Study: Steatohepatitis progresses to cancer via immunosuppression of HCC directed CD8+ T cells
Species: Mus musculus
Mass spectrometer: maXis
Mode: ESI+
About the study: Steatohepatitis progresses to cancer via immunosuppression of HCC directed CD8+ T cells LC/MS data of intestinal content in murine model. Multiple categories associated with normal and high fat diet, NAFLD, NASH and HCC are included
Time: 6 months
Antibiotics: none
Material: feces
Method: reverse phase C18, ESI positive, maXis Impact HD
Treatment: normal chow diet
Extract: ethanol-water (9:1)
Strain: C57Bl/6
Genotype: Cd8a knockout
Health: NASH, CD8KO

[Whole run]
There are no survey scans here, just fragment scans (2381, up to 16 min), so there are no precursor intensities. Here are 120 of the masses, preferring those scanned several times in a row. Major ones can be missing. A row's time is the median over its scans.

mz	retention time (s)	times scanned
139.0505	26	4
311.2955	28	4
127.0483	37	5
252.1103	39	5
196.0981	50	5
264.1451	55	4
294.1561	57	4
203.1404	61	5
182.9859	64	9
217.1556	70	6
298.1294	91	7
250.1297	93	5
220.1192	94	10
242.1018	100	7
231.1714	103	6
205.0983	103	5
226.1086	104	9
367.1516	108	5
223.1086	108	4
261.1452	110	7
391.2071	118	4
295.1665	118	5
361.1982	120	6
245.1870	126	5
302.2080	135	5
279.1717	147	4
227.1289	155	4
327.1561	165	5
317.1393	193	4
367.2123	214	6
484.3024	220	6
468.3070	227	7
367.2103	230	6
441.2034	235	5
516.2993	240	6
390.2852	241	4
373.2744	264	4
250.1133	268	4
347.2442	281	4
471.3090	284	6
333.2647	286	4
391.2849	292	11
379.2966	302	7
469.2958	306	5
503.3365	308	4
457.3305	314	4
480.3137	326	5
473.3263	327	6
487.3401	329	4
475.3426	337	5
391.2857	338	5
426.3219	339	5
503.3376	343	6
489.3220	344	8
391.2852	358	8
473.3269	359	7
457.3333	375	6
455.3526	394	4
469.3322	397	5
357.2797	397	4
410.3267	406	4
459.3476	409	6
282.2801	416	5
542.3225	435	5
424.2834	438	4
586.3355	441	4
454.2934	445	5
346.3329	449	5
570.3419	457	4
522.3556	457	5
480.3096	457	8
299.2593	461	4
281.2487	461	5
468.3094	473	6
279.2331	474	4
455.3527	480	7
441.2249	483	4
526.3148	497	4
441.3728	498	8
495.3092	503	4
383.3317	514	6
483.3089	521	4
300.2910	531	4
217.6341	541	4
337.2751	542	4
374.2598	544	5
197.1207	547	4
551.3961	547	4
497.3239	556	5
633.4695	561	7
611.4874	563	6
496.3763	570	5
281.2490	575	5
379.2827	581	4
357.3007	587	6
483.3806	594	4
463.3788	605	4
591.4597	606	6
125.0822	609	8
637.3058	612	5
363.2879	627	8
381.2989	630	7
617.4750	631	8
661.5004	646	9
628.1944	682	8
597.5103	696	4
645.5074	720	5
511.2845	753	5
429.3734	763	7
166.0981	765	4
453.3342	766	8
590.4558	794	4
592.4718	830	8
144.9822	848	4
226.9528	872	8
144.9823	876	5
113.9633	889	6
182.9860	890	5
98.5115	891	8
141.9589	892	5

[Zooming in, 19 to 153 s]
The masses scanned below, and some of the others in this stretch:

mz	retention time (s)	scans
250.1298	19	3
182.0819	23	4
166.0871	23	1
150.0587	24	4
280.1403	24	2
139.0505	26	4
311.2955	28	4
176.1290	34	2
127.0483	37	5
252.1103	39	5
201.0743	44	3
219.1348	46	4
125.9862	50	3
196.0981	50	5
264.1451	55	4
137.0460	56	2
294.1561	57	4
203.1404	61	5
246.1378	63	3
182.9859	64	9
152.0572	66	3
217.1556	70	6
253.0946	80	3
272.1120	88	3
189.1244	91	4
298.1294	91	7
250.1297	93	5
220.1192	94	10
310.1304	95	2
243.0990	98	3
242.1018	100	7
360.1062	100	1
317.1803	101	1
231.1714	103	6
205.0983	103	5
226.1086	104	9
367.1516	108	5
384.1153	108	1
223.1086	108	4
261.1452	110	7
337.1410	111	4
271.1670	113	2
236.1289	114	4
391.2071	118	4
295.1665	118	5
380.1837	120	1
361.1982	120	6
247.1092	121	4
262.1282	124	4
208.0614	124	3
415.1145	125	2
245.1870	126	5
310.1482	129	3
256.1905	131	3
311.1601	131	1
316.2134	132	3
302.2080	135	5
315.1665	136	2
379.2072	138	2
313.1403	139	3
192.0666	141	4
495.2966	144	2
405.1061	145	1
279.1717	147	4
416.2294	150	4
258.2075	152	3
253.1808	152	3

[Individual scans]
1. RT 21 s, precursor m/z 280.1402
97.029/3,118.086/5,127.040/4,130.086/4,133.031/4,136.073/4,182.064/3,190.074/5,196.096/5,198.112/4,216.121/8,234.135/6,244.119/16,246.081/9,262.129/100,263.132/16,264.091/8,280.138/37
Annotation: Ion C11H22NO7+, likely [M+H]+ of C11H21NO7; structure open.
Possible structures for C11H21NO7 [M+H]+ (probability):
- N-(1-Deoxy-1-fructosyl)valine, CC(C)C(NCC1(O)OC(CO)C(O)C1O)C(=O)O: 0.23
- CC(C)C(NCC(=O)C(O)C(O)C(O)CO)C(=O)O: 0.12
- N-(1-deoxy-fructopyranos-1-yl)-valine betaine, CC(C)C(NCC1(O)OCC(O)C(O)C1O)C(=O)O: 0.09
- CC(C)C(NC(C=O)C(O)C(O)C(O)CO)C(=O)O: 0.07
- other: 0.49
Fragment ions:
- m/z 280.138 C11H22NO7+ (precursor)
- m/z 262.129 C11H20NO6+
- m/z 244.119 C11H18NO5+
- m/z 234.135 C10H20NO5+
- m/z 130.086 C6H12NO2+
- m/z 127.040 C6H7O3+
- m/z 118.086 C5H12NO2+

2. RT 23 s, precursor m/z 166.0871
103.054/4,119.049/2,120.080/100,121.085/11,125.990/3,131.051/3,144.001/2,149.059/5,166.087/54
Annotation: Neutral formula C9H11NO2 ([M+H]+); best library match Phenylalanine, SMILES c1cccc(CC(N)C(=O)O)c1. A positional isomer or stereoisomer could give the same spectrum.
Fragment ions:
- m/z 166.087 C9H12NO2+ (precursor)
- m/z 149.059 C9H9O2+
- m/z 120.080 C8H10N+
- m/z 103.054 C8H7+

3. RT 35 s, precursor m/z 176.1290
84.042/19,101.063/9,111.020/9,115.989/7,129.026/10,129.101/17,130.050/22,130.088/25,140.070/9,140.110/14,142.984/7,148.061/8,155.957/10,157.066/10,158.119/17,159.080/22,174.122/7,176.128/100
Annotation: Ion formula C8H18NO3+; adduct and structure open. A better scan would help confirm this.

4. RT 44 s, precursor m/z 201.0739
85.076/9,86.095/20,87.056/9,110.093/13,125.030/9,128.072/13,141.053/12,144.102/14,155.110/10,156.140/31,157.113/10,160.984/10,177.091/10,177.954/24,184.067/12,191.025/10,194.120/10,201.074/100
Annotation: Precursor loses C2H4O2 to 141.053. Fragments with one fitting formula: 85.076 C4H9N2+.

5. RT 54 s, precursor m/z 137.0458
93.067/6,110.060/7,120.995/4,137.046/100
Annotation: Ion formula probably C5H5N4O+.

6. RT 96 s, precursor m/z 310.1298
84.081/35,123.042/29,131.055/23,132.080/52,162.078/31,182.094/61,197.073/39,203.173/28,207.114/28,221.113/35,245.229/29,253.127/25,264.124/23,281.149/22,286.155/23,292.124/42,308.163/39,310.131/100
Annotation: Ion formula probably C15H20NO6+. A better scan would help confirm this. Some main peaks are unassigned, so the spectrum may be mixed.

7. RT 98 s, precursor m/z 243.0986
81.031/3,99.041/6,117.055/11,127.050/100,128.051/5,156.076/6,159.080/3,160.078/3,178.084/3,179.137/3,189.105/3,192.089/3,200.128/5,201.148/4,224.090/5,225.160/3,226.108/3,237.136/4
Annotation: Ion C10H15N2O5+, likely [M+H]+ of C10H14N2O5; structure open.
Possible structures for C10H14N2O5 [M+H]+ (probability):
- Thymidine, Cc1cn(C2CC(O)C(CO)O2)c(=O)[nH]c1=O: 0.13
- other: 0.87
Fragment ions:
- m/z 127.050 C5H7N2O2+
- m/z 117.055 C5H9O3+

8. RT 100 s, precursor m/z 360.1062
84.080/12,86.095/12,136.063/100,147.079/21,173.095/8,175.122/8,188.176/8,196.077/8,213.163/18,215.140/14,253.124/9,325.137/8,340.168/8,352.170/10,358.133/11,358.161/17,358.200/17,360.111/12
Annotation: [M+H]+ of C12H18N5O6P; a weak lead is CCOP(=O)(O)OCC1OC(n2cnc3c(N)ncnc32)CC1O or something close to it. A better scan would help confirm this.
Possible structures for C12H18N5O6P [M+H]+ (probability):
- CCOP(=O)(O)OCC1OC(n2cnc3c(N)ncnc32)CC1O: 0.36
- other: 0.64
Fragment ions:
- m/z 360.111 C12H19N5O6P+ (precursor)
- m/z 215.140 C10H19N2O3+
- m/z 147.079 C8H9N3+•
- m/z 136.063 C5H6N5+
- m/z 84.080 C5H10N+

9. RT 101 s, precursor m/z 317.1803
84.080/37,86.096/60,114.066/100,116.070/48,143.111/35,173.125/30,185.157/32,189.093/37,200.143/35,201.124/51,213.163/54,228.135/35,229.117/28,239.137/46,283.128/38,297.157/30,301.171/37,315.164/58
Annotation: Fragments with one fitting formula: 116.070 C5H10NO2+, 114.066 C4H8N3O+, 86.096 C5H12N+. Possible markers: 86.096 (leucine or isoleucine immonium).

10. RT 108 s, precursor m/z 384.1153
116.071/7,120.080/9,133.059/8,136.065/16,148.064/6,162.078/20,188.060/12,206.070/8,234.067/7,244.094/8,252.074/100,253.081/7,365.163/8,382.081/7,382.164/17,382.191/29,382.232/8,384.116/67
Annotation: Tentatively S-N6-succinyladenosine, O=C(O)CC(Nc1ncnc2c1ncn2C1OC(CO)C(O)C1O)C(=O)O (C14H17N5O8, [M+H]+). Class: Purine nucleosides.
Possible structures for C14H17N5O8 [M+H]+ (probability):
- S-N6-succinyladenosine, O=C(O)CC(Nc1ncnc2c1ncn2C1OC(CO)C(O)C1O)C(=O)O: 0.52
- O=C(O)CN(CC(=O)O)c1ncnc2c1ncn2C1OC(CO)C(O)C1O: 0.04
- other: 0.44
Fragment ions:
- m/z 384.116 C14H18N5O8+ (precursor)
- m/z 252.074 C9H10N5O4+
- m/z 244.094 C9H14N3O5+
- m/z 162.078 C7H8N5+
- m/z 116.071 C5H10NO2+

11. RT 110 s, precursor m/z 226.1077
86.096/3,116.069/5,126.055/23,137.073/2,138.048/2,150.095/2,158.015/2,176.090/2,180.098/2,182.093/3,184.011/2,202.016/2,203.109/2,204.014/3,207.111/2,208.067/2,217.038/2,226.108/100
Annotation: Ion C11H16NO4+, likely [M+H]+ of C11H15NO4; structure open.
Fragment ions:
- m/z 226.108 C11H16NO4+ (precursor)
- m/z 182.093 C10H14O3+•
- m/z 126.055 C6H8NO2+
- m/z 86.096 C5H12N+

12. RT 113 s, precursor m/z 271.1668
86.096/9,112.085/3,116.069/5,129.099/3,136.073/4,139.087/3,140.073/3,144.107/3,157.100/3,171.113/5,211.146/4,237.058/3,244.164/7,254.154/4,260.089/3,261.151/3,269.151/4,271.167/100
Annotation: Precursor loses C2H4O2 to 211.146. Fragments with one fitting formula: 86.096 C5H12N+. Possible markers: 86.096 (leucine or isoleucine immonium).

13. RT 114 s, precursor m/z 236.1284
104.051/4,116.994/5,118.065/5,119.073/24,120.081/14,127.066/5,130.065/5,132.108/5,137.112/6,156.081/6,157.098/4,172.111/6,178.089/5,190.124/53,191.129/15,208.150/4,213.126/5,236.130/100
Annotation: Ion C13H18NO3+, likely [M+H]+ of C13H17NO3; structure open.

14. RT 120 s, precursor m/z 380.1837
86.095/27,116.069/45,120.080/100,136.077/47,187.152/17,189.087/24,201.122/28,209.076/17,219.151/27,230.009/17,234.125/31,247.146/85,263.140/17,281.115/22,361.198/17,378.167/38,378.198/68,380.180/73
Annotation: Precursor loses C6H10O4 to 234.125. Fragments with one fitting formula: 120.080 C8H10N+. Possible markers: 120.080 (phenylalanine immonium).

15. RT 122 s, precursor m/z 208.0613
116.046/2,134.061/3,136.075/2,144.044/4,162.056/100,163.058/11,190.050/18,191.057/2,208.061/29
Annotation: Ion formula C10H10NO4+; adduct and structure open.
Fragment ions:
- m/z 208.061 C10H10NO4+ (precursor)
- m/z 190.050 C10H8NO3+
- m/z 162.056 C9H8NO2+
- m/z 144.044 C9H6NO+

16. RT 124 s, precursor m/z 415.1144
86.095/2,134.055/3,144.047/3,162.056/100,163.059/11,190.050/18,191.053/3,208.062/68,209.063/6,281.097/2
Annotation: Ion formula C20H19N2O8+; adduct and structure open.
Fragment ions:
- m/z 208.062 C10H10NO4+
- m/z 190.050 C10H8NO3+
- m/z 162.056 C9H8NO2+

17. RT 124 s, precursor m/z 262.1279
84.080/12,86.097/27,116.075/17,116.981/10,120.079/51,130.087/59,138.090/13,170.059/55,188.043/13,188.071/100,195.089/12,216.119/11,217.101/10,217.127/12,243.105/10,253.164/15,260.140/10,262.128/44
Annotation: Precursor loses C6H8O6 to 86.097. Fragments with one fitting formula: 130.087 C6H12NO2+, 86.097 C5H12N+, 84.080 C5H10N+. Possible markers: 86.097 (leucine or isoleucine immonium).

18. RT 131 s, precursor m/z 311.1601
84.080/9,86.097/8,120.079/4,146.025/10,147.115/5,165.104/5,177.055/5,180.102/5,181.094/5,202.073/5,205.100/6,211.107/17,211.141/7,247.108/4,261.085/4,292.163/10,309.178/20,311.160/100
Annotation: Fragments with one fitting formula: 86.097 C5H12N+. Possible markers: 86.097 (leucine or isoleucine immonium).

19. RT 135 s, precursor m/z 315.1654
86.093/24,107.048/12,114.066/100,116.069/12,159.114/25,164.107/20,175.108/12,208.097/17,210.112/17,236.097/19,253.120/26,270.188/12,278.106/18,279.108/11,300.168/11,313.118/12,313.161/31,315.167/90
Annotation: Fragments with one fitting formula: 114.066 C4H8N3O+.

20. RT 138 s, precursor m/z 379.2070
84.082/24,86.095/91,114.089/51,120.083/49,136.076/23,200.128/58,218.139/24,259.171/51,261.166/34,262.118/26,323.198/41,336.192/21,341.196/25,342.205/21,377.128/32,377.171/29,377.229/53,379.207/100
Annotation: Fragments with one fitting formula: 136.076 C8H10NO+. Possible markers: 136.076 (tyrosine immonium).

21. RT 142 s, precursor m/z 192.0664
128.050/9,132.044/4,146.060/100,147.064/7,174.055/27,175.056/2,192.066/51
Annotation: Ion formula C10H10NO3+; adduct and structure open.
Fragment ions:
- m/z 192.066 C10H10NO3+ (precursor)
- m/z 174.055 C10H8NO2+
- m/z 146.060 C9H8NO+
- m/z 128.050 C9H6N+

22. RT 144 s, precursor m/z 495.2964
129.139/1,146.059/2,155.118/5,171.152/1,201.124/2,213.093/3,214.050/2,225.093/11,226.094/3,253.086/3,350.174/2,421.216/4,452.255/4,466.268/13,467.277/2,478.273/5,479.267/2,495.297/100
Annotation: Ion C28H39N4O4+, likely [M+H]+ of C28H38N4O4; structure open.

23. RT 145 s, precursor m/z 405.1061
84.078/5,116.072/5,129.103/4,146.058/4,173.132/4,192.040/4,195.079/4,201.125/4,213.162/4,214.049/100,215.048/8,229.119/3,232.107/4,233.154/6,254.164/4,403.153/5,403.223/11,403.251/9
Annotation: Likely (2-oxo-2,3-dihydro-1H-indol-3-yl)acetic acid, O=C(O)CC1C(O)=Nc2ccccc21 (C10H9NO3, [2M+Na]+). Class: Indoles and derivatives. Another ion of the same compound would help confirm this.
Fragment ions:
- m/z 214.049 C12H8NO3+

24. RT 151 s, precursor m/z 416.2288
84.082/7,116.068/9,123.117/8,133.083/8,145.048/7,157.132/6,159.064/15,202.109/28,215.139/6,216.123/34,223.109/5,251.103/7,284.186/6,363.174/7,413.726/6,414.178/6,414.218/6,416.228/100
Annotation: Ion formula probably C20H34NO8+. A better scan would help confirm this.

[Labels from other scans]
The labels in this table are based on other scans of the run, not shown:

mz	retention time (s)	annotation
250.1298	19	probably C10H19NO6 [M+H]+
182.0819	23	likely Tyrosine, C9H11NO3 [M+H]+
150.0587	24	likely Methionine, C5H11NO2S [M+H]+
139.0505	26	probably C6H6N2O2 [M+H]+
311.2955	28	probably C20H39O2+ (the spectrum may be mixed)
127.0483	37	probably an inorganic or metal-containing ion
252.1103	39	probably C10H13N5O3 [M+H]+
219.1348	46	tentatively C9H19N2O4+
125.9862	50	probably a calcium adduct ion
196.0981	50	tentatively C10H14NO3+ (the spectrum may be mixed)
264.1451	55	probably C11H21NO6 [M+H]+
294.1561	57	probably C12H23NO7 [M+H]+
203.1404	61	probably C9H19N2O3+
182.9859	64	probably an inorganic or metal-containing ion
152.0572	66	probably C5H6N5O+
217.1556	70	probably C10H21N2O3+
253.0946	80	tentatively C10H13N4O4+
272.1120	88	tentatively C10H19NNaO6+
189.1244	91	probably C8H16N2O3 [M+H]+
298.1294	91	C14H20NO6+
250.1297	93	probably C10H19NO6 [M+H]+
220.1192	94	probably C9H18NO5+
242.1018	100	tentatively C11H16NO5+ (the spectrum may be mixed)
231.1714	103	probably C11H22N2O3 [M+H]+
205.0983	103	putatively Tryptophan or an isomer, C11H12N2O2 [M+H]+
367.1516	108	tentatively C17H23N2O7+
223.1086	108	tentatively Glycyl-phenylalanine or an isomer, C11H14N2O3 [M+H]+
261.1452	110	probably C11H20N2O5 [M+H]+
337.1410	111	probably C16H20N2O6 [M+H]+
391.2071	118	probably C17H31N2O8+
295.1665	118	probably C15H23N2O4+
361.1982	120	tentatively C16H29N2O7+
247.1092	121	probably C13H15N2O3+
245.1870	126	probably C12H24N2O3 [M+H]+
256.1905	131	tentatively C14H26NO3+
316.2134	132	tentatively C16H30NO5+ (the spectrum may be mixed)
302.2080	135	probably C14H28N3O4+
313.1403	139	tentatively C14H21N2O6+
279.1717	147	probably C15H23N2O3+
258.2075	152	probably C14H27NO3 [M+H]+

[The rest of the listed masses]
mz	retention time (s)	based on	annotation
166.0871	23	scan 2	putatively Phenylalanine, C9H11NO2 [M+H]+
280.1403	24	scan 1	probably C11H21NO7 [M+H]+
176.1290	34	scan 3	probably C8H18NO3+
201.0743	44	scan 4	unknown
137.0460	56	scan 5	tentatively C5H5N4O+
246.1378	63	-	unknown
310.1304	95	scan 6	tentatively C15H20NO6+ (the spectrum may be mixed)
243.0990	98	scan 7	probably C10H14N2O5 [M+H]+
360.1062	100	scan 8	tentatively CCOP(=O)(O)OCC1OC(n2cnc3c(N)ncnc32)CC1O or an isomer, C12H18N5O6P [M+H]+
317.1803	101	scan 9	unknown
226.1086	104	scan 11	probably C11H15NO4 [M+H]+
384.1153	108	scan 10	tentatively S-N6-succinyladenosine, C14H17N5O8 [M+H]+
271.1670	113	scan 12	unknown
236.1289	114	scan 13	probably C13H17NO3 [M+H]+
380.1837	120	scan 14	unknown
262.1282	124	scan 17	unknown
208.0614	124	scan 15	C10H10NO4+
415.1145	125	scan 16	C20H19N2O8+
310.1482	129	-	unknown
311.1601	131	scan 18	unknown
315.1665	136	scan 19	unknown
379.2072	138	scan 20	unknown
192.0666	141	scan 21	C10H10NO3+
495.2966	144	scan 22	probably C28H38N4O4 [M+H]+
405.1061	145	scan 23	likely (2-oxo-2,3-dihydro-1H-indol-3-yl)acetic acid, C10H9NO3 [2M+Na]+
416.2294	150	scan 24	tentatively C20H34NO8+
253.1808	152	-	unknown